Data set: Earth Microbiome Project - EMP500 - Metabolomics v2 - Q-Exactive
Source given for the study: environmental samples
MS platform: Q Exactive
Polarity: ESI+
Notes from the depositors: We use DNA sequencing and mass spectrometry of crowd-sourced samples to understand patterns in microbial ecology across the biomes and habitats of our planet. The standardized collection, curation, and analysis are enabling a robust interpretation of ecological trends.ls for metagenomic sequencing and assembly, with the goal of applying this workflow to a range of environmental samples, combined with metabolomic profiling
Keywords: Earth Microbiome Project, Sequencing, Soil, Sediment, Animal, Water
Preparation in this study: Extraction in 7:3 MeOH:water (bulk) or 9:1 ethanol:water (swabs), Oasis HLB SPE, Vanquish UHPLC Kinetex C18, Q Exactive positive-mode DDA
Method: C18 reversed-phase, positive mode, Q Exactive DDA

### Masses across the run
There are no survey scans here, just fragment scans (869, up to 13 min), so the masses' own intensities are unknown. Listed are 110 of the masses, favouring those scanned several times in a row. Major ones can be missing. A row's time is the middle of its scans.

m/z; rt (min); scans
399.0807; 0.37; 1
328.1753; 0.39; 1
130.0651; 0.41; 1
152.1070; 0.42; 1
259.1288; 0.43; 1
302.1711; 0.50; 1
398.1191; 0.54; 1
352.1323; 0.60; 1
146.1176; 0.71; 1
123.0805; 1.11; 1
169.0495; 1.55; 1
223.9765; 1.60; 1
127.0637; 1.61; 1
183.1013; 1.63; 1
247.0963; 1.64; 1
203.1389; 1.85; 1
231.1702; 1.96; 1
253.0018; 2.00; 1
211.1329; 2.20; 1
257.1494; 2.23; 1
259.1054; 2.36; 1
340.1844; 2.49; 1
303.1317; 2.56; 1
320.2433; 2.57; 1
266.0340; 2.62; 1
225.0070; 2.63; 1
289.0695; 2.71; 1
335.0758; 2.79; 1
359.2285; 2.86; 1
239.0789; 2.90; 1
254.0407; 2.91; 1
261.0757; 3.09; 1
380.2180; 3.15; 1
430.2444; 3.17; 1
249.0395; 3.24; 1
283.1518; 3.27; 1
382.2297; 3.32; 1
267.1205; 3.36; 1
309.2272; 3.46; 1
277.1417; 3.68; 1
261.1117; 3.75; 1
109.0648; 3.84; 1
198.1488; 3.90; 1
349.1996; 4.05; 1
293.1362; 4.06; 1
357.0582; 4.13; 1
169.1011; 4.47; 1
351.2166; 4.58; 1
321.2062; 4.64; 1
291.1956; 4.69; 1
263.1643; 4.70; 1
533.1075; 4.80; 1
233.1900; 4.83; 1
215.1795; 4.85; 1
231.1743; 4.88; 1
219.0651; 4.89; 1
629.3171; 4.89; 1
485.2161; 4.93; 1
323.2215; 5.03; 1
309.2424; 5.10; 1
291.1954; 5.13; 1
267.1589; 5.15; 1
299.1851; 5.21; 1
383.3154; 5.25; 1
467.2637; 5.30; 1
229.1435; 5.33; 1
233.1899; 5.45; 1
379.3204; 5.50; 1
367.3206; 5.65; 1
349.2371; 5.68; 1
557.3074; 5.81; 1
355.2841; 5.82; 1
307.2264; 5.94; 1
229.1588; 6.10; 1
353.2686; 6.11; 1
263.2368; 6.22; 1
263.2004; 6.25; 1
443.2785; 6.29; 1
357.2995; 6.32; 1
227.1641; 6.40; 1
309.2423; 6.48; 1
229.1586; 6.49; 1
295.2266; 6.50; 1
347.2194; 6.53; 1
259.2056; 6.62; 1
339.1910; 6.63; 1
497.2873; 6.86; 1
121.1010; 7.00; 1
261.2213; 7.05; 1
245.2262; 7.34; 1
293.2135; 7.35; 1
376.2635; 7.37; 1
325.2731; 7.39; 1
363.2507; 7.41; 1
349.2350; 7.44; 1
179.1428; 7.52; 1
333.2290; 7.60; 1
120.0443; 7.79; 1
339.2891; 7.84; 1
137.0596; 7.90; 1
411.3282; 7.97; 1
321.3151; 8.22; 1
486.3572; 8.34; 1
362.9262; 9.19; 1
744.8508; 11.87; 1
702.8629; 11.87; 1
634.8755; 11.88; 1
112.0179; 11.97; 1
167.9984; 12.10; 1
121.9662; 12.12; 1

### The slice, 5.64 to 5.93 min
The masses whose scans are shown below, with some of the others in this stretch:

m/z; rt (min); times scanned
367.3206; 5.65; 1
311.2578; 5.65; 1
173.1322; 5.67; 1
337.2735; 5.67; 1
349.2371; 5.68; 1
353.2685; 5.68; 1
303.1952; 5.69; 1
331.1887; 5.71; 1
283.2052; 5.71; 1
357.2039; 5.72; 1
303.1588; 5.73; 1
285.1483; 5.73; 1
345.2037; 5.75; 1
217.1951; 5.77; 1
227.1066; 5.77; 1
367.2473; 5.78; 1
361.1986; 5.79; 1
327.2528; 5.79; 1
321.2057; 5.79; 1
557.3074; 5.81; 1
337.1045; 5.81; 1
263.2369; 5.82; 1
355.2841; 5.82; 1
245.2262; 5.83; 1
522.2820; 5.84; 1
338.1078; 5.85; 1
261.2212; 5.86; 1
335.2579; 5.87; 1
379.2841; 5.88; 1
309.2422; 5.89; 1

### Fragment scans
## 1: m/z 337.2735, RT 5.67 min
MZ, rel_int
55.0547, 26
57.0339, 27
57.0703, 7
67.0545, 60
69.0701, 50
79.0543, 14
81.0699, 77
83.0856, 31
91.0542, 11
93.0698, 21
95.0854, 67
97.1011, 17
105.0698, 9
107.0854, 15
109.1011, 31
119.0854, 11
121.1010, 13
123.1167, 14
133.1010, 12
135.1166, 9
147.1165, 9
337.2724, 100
Ion formula C21H37O3+; adduct and structure open. Confidence 1.00.
Peak assignments: 337.2724: precursor; 147.1165: C11H15+ (loss of C10H22O3); 135.1166: C10H15+; 123.1167: C9H15+; 119.0854: C9H11+; 109.1011: C8H13+; 107.0854: C8H11+; 105.0698: C8H9+; 97.1011: C7H13+; 95.0854: C7H11+; 93.0698: C7H9+; 91.0542: C7H7+; 83.0856: C6H11+; 81.0699: C6H9+; 79.0543: C6H7+; 69.0701: C5H9+; 67.0545: C5H7+; 57.0703: C4H9+; 57.0339: C3H5O+; 55.0547: C4H7+

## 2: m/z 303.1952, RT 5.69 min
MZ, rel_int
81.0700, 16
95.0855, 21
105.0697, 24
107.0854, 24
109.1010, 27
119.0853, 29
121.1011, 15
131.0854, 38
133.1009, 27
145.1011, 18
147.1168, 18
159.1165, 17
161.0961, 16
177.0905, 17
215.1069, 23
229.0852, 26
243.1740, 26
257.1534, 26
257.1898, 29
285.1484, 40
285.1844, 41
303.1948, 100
Ion formula C19H27O3+; adduct and structure open. Confidence 1.00.
Peak assignments: 303.1948: precursor; 285.1844: C19H25O2+ (loss of H2O); 257.1898: C18H25O+ (loss of CH2O2); 257.1534: C17H21O2+ (loss of C2H6O); 243.1740: C17H23O+ (loss of C2H4O2); 215.1069: C14H15O2+ (loss of C5H12O); 177.0905: C11H13O2+ (loss of C8H14O); 161.0961: C11H13O+ (loss of C8H14O2); 159.1165: C12H15+ (loss of C7H12O3); 147.1168: C11H15+ (loss of C8H12O3); 145.1011: C11H13+ (loss of C8H14O3); 131.0854: C10H11+ (loss of C9H16O3); 119.0853: C9H11+ (loss of C10H16O3); 109.1010: C8H13+ (loss of C11H14O3); 107.0854: C8H11+ (loss of C11H16O3); 105.0697: C8H9+ (loss of C11H18O3); 95.0855: C7H11+; 81.0700: C6H9+

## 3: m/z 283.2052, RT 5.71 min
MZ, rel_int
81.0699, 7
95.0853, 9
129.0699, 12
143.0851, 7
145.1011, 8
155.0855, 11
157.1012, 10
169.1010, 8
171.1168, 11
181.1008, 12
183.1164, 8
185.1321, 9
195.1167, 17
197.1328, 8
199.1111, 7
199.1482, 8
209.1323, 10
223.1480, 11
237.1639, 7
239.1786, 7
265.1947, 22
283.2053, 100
Ion formula C20H27O+; adduct and structure open. Confidence 0.99.
Peak assignments: 283.2053: precursor; 265.1947: C20H25+ (loss of H2O); 239.1786: C18H23+ (loss of C2H4O); 237.1639: C18H21+ (loss of C2H6O); 223.1480: C17H19+ (loss of C3H8O); 209.1323: C16H17+ (loss of C4H10O); 199.1482: C15H19+ (loss of C5H8O); 199.1111: C14H15O+ (loss of C6H12); 197.1328: C15H17+ (loss of C5H10O); 195.1167: C15H15+ (loss of C5H12O); 185.1321: C14H17+ (loss of C6H10O); 183.1164: C14H15+ (loss of C6H12O); 181.1008: C14H13+ (loss of C6H14O); 171.1168: C13H15+ (loss of C7H12O); 169.1010: C13H13+ (loss of C7H14O); 157.1012: C12H13+ (loss of C8H14O); 155.0855: C12H11+ (loss of C8H16O); 145.1011: C11H13+ (loss of C9H14O); 143.0851: C11H11+ (loss of C9H16O); 129.0699: C10H9+ (loss of C10H18O); 95.0853: C7H11+ (loss of C13H16O); 81.0699: C6H9+

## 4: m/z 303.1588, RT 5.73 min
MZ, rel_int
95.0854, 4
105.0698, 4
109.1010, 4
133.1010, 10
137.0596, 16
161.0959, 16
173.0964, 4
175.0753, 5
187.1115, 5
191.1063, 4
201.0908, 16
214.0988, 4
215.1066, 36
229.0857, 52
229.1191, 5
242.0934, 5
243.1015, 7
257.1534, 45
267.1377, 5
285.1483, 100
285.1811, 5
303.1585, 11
Likely formula C18H22O4 ([M+H]+, ion C18H23O4+). Confidence 0.70.
Peak assignments: 303.1585: precursor; 285.1483: C18H21O3+ (loss of H2O); 267.1377: C18H19O2+ (loss of 2 H2O); 257.1534: C17H21O2+ (loss of CH2O2); 243.1015: C15H15O3+ (loss of C3H8O); 229.0857: C14H13O3+ (loss of C4H10O); 215.1066: C14H15O2+ (loss of C4H8O2); 201.0908: C13H13O2+ (loss of C5H10O2); 191.1063: C12H15O2+ (loss of C6H8O2); 187.1115: C13H15O+ (loss of C5H8O3); 175.0753: C11H11O2+ (loss of C7H12O2); 173.0964: C12H13O+ (loss of C6H10O3); 161.0959: C11H13O+ (loss of C7H10O3); 137.0596: C8H9O2+ (loss of C10H14O2); 109.1010: C8H13+ (loss of C10H10O4); 105.0698: C8H9+ (loss of C10H14O4)
Structure candidates for C18H22O4 [M+H]+, most likely first: Delta9-tetrahydrocannabiorcolic acid B, CC1=CC2c3c(O)cc(C)c(C(=O)O)c3OC(C)(C)C2CC1 (6%); COc1cc(C)cc2c1C1CC(C(=O)O)=CCC1C(C)(C)O2 (5%); something else (89%)

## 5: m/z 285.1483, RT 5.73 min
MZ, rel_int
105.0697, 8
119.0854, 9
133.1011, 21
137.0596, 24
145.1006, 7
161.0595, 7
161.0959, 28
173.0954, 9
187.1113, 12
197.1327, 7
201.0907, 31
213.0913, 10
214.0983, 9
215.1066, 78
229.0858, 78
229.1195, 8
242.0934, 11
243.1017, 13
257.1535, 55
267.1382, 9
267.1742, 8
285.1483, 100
Elutes with scan 4, and together they fit one molecule, C18H22O4, as [M+H]+ there and [M+H-H2O]+ here. So this ion is probably C18H21O3+.
Peak assignments: 285.1483: precursor; 267.1382: C18H19O2+ (loss of H2O); 257.1535: C17H21O2+ (loss of CO); 243.1017: C15H15O3+ (loss of C3H6); 242.0934: C15H14O3+•; 229.0858: C14H13O3+ (loss of C4H8); 215.1066: C14H15O2+ (loss of C4H6O); 214.0983: C14H14O2+•; 213.0913: C14H13O2+ (loss of C4H8O); 201.0907: C13H13O2+ (loss of C5H8O); 197.1327: C15H17+ (loss of C3H4O3); 187.1113: C13H15O+ (loss of C5H6O2); 173.0954: C12H13O+ (loss of C6H8O2); 161.0959: C11H13O+ (loss of C7H8O2); 161.0595: C10H9O2+ (loss of C8H12O); 145.1006: C11H13+ (loss of C7H8O3); 137.0596: C8H9O2+ (loss of C10H12O); 119.0854: C9H11+ (loss of C9H10O3); 105.0697: C8H9+ (loss of C10H12O3)

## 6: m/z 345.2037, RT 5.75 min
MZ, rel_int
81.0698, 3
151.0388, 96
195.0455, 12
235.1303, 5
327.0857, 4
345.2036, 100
Ion formula C19H30NaO4+; adduct and structure open. This ion alone may not settle the call. Confidence 0.95.
Peak assignments: 345.2036: precursor; 235.1303: C12H20NaO3+ (loss of C7H10O); 151.0388: C8H7O3+ (loss of C11H23NaO)

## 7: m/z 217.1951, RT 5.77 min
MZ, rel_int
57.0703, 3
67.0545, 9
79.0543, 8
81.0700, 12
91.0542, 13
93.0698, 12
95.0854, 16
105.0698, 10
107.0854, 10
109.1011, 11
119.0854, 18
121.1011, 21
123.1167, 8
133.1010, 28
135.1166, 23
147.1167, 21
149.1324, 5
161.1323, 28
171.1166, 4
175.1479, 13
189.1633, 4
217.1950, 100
Ion formula C16H25+; adduct and structure open. Confidence 1.00.
Peak assignments: 217.1950: precursor; 189.1633: C14H21+ (loss of C2H4); 175.1479: C13H19+ (loss of C3H6); 161.1323: C12H17+ (loss of C4H8); 149.1324: C11H17+ (loss of C5H8); 147.1167: C11H15+ (loss of C5H10); 135.1166: C10H15+ (loss of C6H10); 123.1167: C9H15+ (loss of C7H10); 119.0854: C9H11+ (loss of C7H14); 109.1011: C8H13+ (loss of C8H12); 107.0854: C8H11+ (loss of C8H14); 105.0698: C8H9+ (loss of C8H16); 95.0854: C7H11+ (loss of C9H14); 93.0698: C7H9+ (loss of C9H16); 91.0542: C7H7+ (loss of C9H18); 81.0700: C6H9+ (loss of C10H16); 79.0543: C6H7+ (loss of C10H18); 67.0545: C5H7+ (loss of C11H18); 57.0703: C4H9+ (loss of C12H16)

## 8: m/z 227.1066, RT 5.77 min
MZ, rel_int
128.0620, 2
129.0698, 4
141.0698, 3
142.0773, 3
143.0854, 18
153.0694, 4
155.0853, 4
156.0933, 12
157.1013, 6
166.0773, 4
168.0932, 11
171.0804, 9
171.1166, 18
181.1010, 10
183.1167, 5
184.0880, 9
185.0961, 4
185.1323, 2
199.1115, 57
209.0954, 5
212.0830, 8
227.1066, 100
Ion formula C15H15O2+; adduct and structure open. Confidence 1.00.
Peak assignments: 227.1066: precursor; 212.0830: C14H12O2+•; 209.0954: C15H13O+ (loss of H2O); 199.1115: C14H15O+ (loss of CO); 185.0961: C13H13O+ (loss of C2H2O); 184.0880: C13H12O+•; 183.1167: C14H15+ (loss of CO2); 181.1010: C14H13+ (loss of CH2O2); 171.1166: C13H15+ (loss of C2O2); 171.0804: C12H11O+ (loss of C3H4O); 168.0932: C13H12+•; 157.1013: C12H13+ (loss of C3H2O2); 156.0933: C12H12+•; 155.0853: C12H11+ (loss of C3H4O2); 153.0694: C12H9+ (loss of C3H6O2); 143.0854: C11H11+ (loss of C4H4O2); 141.0698: C11H9+ (loss of C4H6O2); 129.0698: C10H9+ (loss of C5H6O2)

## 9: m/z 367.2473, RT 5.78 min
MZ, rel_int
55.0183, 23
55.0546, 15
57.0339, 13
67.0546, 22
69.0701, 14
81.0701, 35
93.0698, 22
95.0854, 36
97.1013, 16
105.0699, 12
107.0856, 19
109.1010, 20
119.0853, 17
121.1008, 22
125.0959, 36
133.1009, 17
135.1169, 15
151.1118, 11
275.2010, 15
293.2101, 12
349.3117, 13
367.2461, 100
Ion formula C21H35O5+; adduct and structure open. Confidence 1.00.
Peak assignments: 367.2461: precursor; 293.2101: C18H29O3+ (loss of C3H6O2); 275.2010: C18H27O2+ (loss of C3H8O3); 151.1118: C10H15O+; 135.1169: C10H15+; 125.0959: C8H13O+; 119.0853: C9H11+; 109.1010: C8H13+; 107.0856: C8H11+; 105.0699: C8H9+; 97.1013: C7H13+; 95.0854: C7H11+; 93.0698: C7H9+; 81.0701: C6H9+; 69.0701: C5H9+; 67.0546: C5H7+; 57.0339: C3H5O+; 55.0546: C4H7+; 55.0183: C3H3O+

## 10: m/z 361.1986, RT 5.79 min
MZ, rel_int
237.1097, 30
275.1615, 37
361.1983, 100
Likely formula C19H30O5 ([M+Na]+, ion C19H30NaO5+). Confidence 0.95.
Peak assignments: 361.1983: precursor; 275.1615: C15H24NaO3+ (loss of C4H6O2); 237.1097: C11H18NaO4+ (loss of C8H12O)

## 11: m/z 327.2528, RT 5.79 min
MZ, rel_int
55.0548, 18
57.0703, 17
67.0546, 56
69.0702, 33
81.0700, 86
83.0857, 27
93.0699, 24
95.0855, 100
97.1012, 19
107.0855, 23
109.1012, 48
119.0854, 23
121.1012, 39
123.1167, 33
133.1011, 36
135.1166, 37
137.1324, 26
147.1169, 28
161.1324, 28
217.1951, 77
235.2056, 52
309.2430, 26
A weak lead: MG 16:2, C19H34O4, [M+H]+. Confidence 0.68.
Peak assignments: 309.2430: C19H33O3+ (loss of H2O); 235.2056: C16H27O+ (loss of C3H8O3); 217.1951: C16H25+; 161.1324: C12H17+; 147.1169: C11H15+; 137.1324: C10H17+ (loss of C9H18O4); 135.1166: C10H15+ (loss of C9H20O4); 123.1167: C9H15+; 119.0854: C9H11+; 109.1012: C8H13+; 107.0855: C8H11+; 97.1012: C7H13+; 95.0855: C7H11+; 93.0699: C7H9+; 83.0857: C6H11+; 81.0700: C6H9+; 69.0702: C5H9+; 67.0546: C5H7+; 57.0703: C4H9+; 55.0548: C4H7+

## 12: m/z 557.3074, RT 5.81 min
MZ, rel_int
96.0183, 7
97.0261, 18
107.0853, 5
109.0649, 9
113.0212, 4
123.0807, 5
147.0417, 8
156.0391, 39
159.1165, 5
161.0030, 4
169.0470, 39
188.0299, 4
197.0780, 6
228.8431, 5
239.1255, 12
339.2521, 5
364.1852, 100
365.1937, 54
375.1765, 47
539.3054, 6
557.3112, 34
Fragments with one fitting formula: 109.0649 C7H9O+, 107.0853 C8H11+. Formula candidates: C30H46NaO8+ 0.19. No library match.

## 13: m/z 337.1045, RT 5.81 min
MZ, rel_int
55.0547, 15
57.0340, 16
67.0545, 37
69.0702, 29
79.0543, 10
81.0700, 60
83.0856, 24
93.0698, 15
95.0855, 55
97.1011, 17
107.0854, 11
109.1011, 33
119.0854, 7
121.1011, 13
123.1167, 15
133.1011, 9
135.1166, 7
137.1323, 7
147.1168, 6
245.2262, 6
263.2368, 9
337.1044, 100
Likely formula C18H18O5 ([M+Na]+, ion C18H18NaO5+). Confidence 0.77.
Peak assignments: 337.1044: precursor; 147.1168: C11H15+ (loss of C7H3NaO5); 135.1166: C10H15+; 119.0854: C9H11+; 109.1011: C8H13+; 107.0854: C8H11+; 97.1011: C7H13+; 95.0855: C7H11+; 93.0698: C7H9+; 83.0856: C6H11+; 81.0700: C6H9+; 79.0543: C6H7+; 69.0702: C5H9+; 67.0545: C5H7+; 57.0340: C3H5O+; 55.0547: C4H7+

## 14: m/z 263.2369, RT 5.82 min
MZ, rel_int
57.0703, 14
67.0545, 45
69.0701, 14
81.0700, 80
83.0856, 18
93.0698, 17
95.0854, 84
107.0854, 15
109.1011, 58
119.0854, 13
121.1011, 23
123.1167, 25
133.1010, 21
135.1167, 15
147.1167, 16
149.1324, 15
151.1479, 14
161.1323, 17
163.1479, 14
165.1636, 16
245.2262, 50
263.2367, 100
Ion formula C18H31O+; adduct and structure open. Confidence 1.00. Likely class: Fatty Acyls.
Peak assignments: 263.2367: precursor; 245.2262: C18H29+ (loss of H2O); 165.1636: C12H21+ (loss of C6H10O); 163.1479: C12H19+ (loss of C6H12O); 161.1323: C12H17+ (loss of C6H14O); 151.1479: C11H19+ (loss of C7H12O); 149.1324: C11H17+ (loss of C7H14O); 147.1167: C11H15+ (loss of C7H16O); 135.1167: C10H15+ (loss of C8H16O); 123.1167: C9H15+ (loss of C9H16O); 119.0854: C9H11+ (loss of C9H20O); 109.1011: C8H13+ (loss of C10H18O); 107.0854: C8H11+ (loss of C10H20O); 95.0854: C7H11+ (loss of C11H20O); 93.0698: C7H9+ (loss of C11H22O); 83.0856: C6H11+ (loss of C12H20O); 81.0700: C6H9+ (loss of C12H22O); 69.0701: C5H9+ (loss of C13H22O); 67.0545: C5H7+ (loss of C13H24O); 57.0703: C4H9+

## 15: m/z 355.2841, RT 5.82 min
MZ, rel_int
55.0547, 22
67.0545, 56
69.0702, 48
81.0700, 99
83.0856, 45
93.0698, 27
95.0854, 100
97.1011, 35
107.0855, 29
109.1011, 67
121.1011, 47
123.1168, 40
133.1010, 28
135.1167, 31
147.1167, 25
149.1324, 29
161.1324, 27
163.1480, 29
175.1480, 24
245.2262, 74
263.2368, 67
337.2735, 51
Likely formula C21H38O4 ([M+H]+, ion C21H39O4+). Confidence 0.97.
Peak assignments: 337.2735: C21H37O3+ (loss of H2O); 263.2368: C18H31O+ (loss of C3H8O3); 245.2262: C18H29+; 175.1480: C13H19+; 163.1480: C12H19+ (loss of C9H20O4); 161.1324: C12H17+; 149.1324: C11H17+; 147.1167: C11H15+; 135.1167: C10H15+; 123.1168: C9H15+; 109.1011: C8H13+; 107.0855: C8H11+; 97.1011: C7H13+; 95.0854: C7H11+; 93.0698: C7H9+; 83.0856: C6H11+; 81.0700: C6H9+; 69.0702: C5H9+; 67.0545: C5H7+; 55.0547: C4H7+

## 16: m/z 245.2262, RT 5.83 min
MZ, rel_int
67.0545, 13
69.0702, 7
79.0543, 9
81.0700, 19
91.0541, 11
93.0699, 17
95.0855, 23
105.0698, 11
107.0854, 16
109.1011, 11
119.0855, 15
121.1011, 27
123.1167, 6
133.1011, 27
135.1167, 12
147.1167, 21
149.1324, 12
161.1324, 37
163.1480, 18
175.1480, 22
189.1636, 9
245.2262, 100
Ion formula C18H29+; adduct and structure open. Confidence 1.00.
Peak assignments: 245.2262: precursor; 189.1636: C14H21+ (loss of C4H8); 175.1480: C13H19+ (loss of C5H10); 163.1480: C12H19+ (loss of C6H10); 161.1324: C12H17+ (loss of C6H12); 149.1324: C11H17+ (loss of C7H12); 147.1167: C11H15+ (loss of C7H14); 135.1167: C10H15+ (loss of C8H14); 123.1167: C9H15+ (loss of C9H14); 119.0855: C9H11+ (loss of C9H18); 109.1011: C8H13+ (loss of C10H16); 107.0854: C8H11+ (loss of C10H18); 105.0698: C8H9+ (loss of C10H20); 95.0855: C7H11+ (loss of C11H18); 93.0699: C7H9+ (loss of C11H20); 91.0541: C7H7+ (loss of C11H22); 81.0700: C6H9+ (loss of C12H20); 79.0543: C6H7+ (loss of C12H22); 69.0702: C5H9+ (loss of C13H20); 67.0545: C5H7+ (loss of C13H22)

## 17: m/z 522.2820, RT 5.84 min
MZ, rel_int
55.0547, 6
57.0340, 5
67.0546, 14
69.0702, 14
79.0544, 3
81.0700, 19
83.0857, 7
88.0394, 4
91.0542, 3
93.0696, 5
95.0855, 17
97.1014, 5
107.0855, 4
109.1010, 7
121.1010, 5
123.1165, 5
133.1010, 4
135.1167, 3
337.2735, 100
Ion formula C24H45NO9P+; adduct and structure open. Confidence 0.99. Likely class: Glycerophospholipids.
Peak assignments: 337.2735: C21H37O3+ (loss of C3H8NO6P); 123.1165: C9H15+; 109.1010: C8H13+; 107.0855: C8H11+; 97.1014: C7H13+; 95.0855: C7H11+; 93.0696: C7H9+; 88.0394: C3H6NO2+; 83.0857: C6H11+; 81.0700: C6H9+; 69.0702: C5H9+; 67.0546: C5H7+; 57.0340: C3H5O+; 55.0547: C4H7+

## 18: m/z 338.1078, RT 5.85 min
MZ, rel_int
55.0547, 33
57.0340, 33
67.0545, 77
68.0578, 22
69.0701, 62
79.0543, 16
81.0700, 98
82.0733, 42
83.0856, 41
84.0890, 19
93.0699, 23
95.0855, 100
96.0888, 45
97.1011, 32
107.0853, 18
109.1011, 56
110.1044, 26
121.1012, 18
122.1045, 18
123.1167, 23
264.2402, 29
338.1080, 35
Ion formula probably C18H18NaO5+. The selected precursor is its M+1 isotope peak. Confidence 0.75.

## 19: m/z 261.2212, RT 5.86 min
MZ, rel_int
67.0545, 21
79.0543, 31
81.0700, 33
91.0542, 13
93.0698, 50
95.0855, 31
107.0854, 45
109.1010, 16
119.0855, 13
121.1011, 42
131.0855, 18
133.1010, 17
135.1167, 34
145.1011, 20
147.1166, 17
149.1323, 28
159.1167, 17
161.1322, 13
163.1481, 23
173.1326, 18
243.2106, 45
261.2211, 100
Ion formula C18H29O+; adduct and structure open. Confidence 1.00. Likely class: Fatty Acyls.
Peak assignments: 261.2211: precursor; 243.2106: C18H27+ (loss of H2O); 173.1326: C13H17+ (loss of C5H12O); 163.1481: C12H19+ (loss of C6H10O); 161.1322: C12H17+ (loss of C6H12O); 159.1167: C12H15+ (loss of C6H14O); 149.1323: C11H17+ (loss of C7H12O); 147.1166: C11H15+ (loss of C7H14O); 145.1011: C11H13+ (loss of C7H16O); 135.1167: C10H15+ (loss of C8H14O); 131.0855: C10H11+ (loss of C8H18O); 119.0855: C9H11+ (loss of C9H18O); 109.1010: C8H13+ (loss of C10H16O); 107.0854: C8H11+ (loss of C10H18O); 95.0855: C7H11+ (loss of C11H18O); 93.0698: C7H9+ (loss of C11H20O); 91.0542: C7H7+ (loss of C11H22O); 81.0700: C6H9+ (loss of C12H20O); 79.0543: C6H7+ (loss of C12H22O); 67.0545: C5H7+ (loss of C13H22O)

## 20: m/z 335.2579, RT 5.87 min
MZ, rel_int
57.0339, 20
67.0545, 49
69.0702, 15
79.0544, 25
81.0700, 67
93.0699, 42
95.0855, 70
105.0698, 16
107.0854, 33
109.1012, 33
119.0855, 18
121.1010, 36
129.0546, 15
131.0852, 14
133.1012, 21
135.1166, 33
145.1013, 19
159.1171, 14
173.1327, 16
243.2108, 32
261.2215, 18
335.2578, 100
Ion formula C21H35O3+; adduct and structure open. Confidence 1.00.
Peak assignments: 335.2578: precursor; 261.2215: C18H29O+ (loss of C3H6O2); 243.2108: C18H27+ (loss of C3H8O3); 173.1327: C13H17+ (loss of C8H18O3); 159.1171: C12H15+ (loss of C9H20O3); 145.1013: C11H13+ (loss of C10H22O3); 135.1166: C10H15+; 131.0852: C10H11+; 129.0546: C6H9O3+; 119.0855: C9H11+; 109.1012: C8H13+; 107.0854: C8H11+; 105.0698: C8H9+; 95.0855: C7H11+; 93.0699: C7H9+; 81.0700: C6H9+; 79.0544: C6H7+; 69.0702: C5H9+; 67.0545: C5H7+; 57.0339: C3H5O+

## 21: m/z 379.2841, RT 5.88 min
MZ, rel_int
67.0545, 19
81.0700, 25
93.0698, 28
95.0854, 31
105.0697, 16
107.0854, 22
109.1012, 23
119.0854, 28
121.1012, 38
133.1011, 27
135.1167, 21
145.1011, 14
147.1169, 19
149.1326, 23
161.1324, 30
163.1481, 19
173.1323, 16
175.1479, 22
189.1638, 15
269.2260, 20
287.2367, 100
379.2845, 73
Likely formula C23H38O4 ([M+H]+, ion C23H39O4+). Confidence 0.97. Likely class: Glycerolipids.
Peak assignments: 379.2845: precursor; 287.2367: C20H31O+ (loss of C3H8O3); 269.2260: C20H29+; 189.1638: C14H21+ (loss of C9H18O4); 175.1479: C13H19+; 173.1323: C13H17+; 163.1481: C12H19+; 161.1324: C12H17+; 149.1326: C11H17+; 147.1169: C11H15+; 145.1011: C11H13+; 135.1167: C10H15+; 119.0854: C9H11+; 109.1012: C8H13+; 107.0854: C8H11+; 105.0697: C8H9+; 95.0854: C7H11+; 93.0698: C7H9+; 81.0700: C6H9+; 67.0545: C5H7+

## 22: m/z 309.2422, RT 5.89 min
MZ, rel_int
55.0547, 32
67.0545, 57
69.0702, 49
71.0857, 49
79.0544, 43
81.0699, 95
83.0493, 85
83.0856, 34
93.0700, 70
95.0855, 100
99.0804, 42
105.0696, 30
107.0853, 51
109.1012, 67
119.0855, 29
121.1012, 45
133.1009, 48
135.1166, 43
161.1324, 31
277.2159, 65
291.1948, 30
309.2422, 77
A weak lead: MG 16:2, C19H34O4, [M+H-H2O]+. Confidence 0.55.
Peak assignments: 309.2422: precursor; 277.2159: C18H29O2+ (loss of CH4O); 161.1324: C12H17+ (loss of C7H16O3); 135.1166: C10H15+ (loss of C9H18O3); 119.0855: C9H11+ (loss of C10H22O3); 109.1012: C8H13+; 107.0853: C8H11+; 105.0696: C8H9+; 99.0804: C6H11O+; 95.0855: C7H11+; 93.0700: C7H9+; 83.0856: C6H11+; 83.0493: C5H7O+; 81.0699: C6H9+; 79.0544: C6H7+; 71.0857: C5H11+; 69.0702: C5H9+; 67.0545: C5H7+; 55.0547: C4H7+

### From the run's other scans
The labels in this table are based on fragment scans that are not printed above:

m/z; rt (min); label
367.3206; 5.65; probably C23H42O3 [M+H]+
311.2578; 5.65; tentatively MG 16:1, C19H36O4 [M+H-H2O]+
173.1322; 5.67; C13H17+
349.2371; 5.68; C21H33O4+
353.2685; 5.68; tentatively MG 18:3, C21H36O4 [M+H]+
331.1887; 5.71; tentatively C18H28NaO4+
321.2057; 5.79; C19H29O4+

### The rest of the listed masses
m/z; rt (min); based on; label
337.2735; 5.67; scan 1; C21H37O3+
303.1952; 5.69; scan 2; C19H27O3+
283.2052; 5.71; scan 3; C20H27O+
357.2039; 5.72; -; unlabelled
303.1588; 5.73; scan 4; probably C18H22O4 [M+H]+
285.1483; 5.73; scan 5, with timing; probably [M+H-H2O]+ of the molecule that gives 303.1588 (C18H22O4)
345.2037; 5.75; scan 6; probably C19H30NaO4+
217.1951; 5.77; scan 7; C16H25+
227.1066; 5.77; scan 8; C15H15O2+
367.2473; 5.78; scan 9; C21H35O5+
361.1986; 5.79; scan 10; probably C19H30O5 [M+Na]+
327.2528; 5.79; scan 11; tentatively MG 16:2, C19H34O4 [M+H]+
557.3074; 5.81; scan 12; unlabelled
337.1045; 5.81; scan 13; probably C18H18O5 [M+Na]+
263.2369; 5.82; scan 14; C18H31O+
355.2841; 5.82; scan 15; probably C21H38O4 [M+H]+
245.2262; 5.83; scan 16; C18H29+
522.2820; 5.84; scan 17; C24H45NO9P+
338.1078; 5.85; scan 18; perhaps an isotope peak of C18H18NaO5+
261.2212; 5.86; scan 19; C18H29O+
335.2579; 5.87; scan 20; C21H35O3+
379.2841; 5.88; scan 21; probably C23H38O4 [M+H]+
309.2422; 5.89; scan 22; tentatively MG 16:2, C19H34O4 [M+H-H2O]+

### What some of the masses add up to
- At 5.73 min, 2 masses probably come from one molecule, C18H22O4: 303.1588 [M+H]+ and 285.1483 [M+H-H2O]+.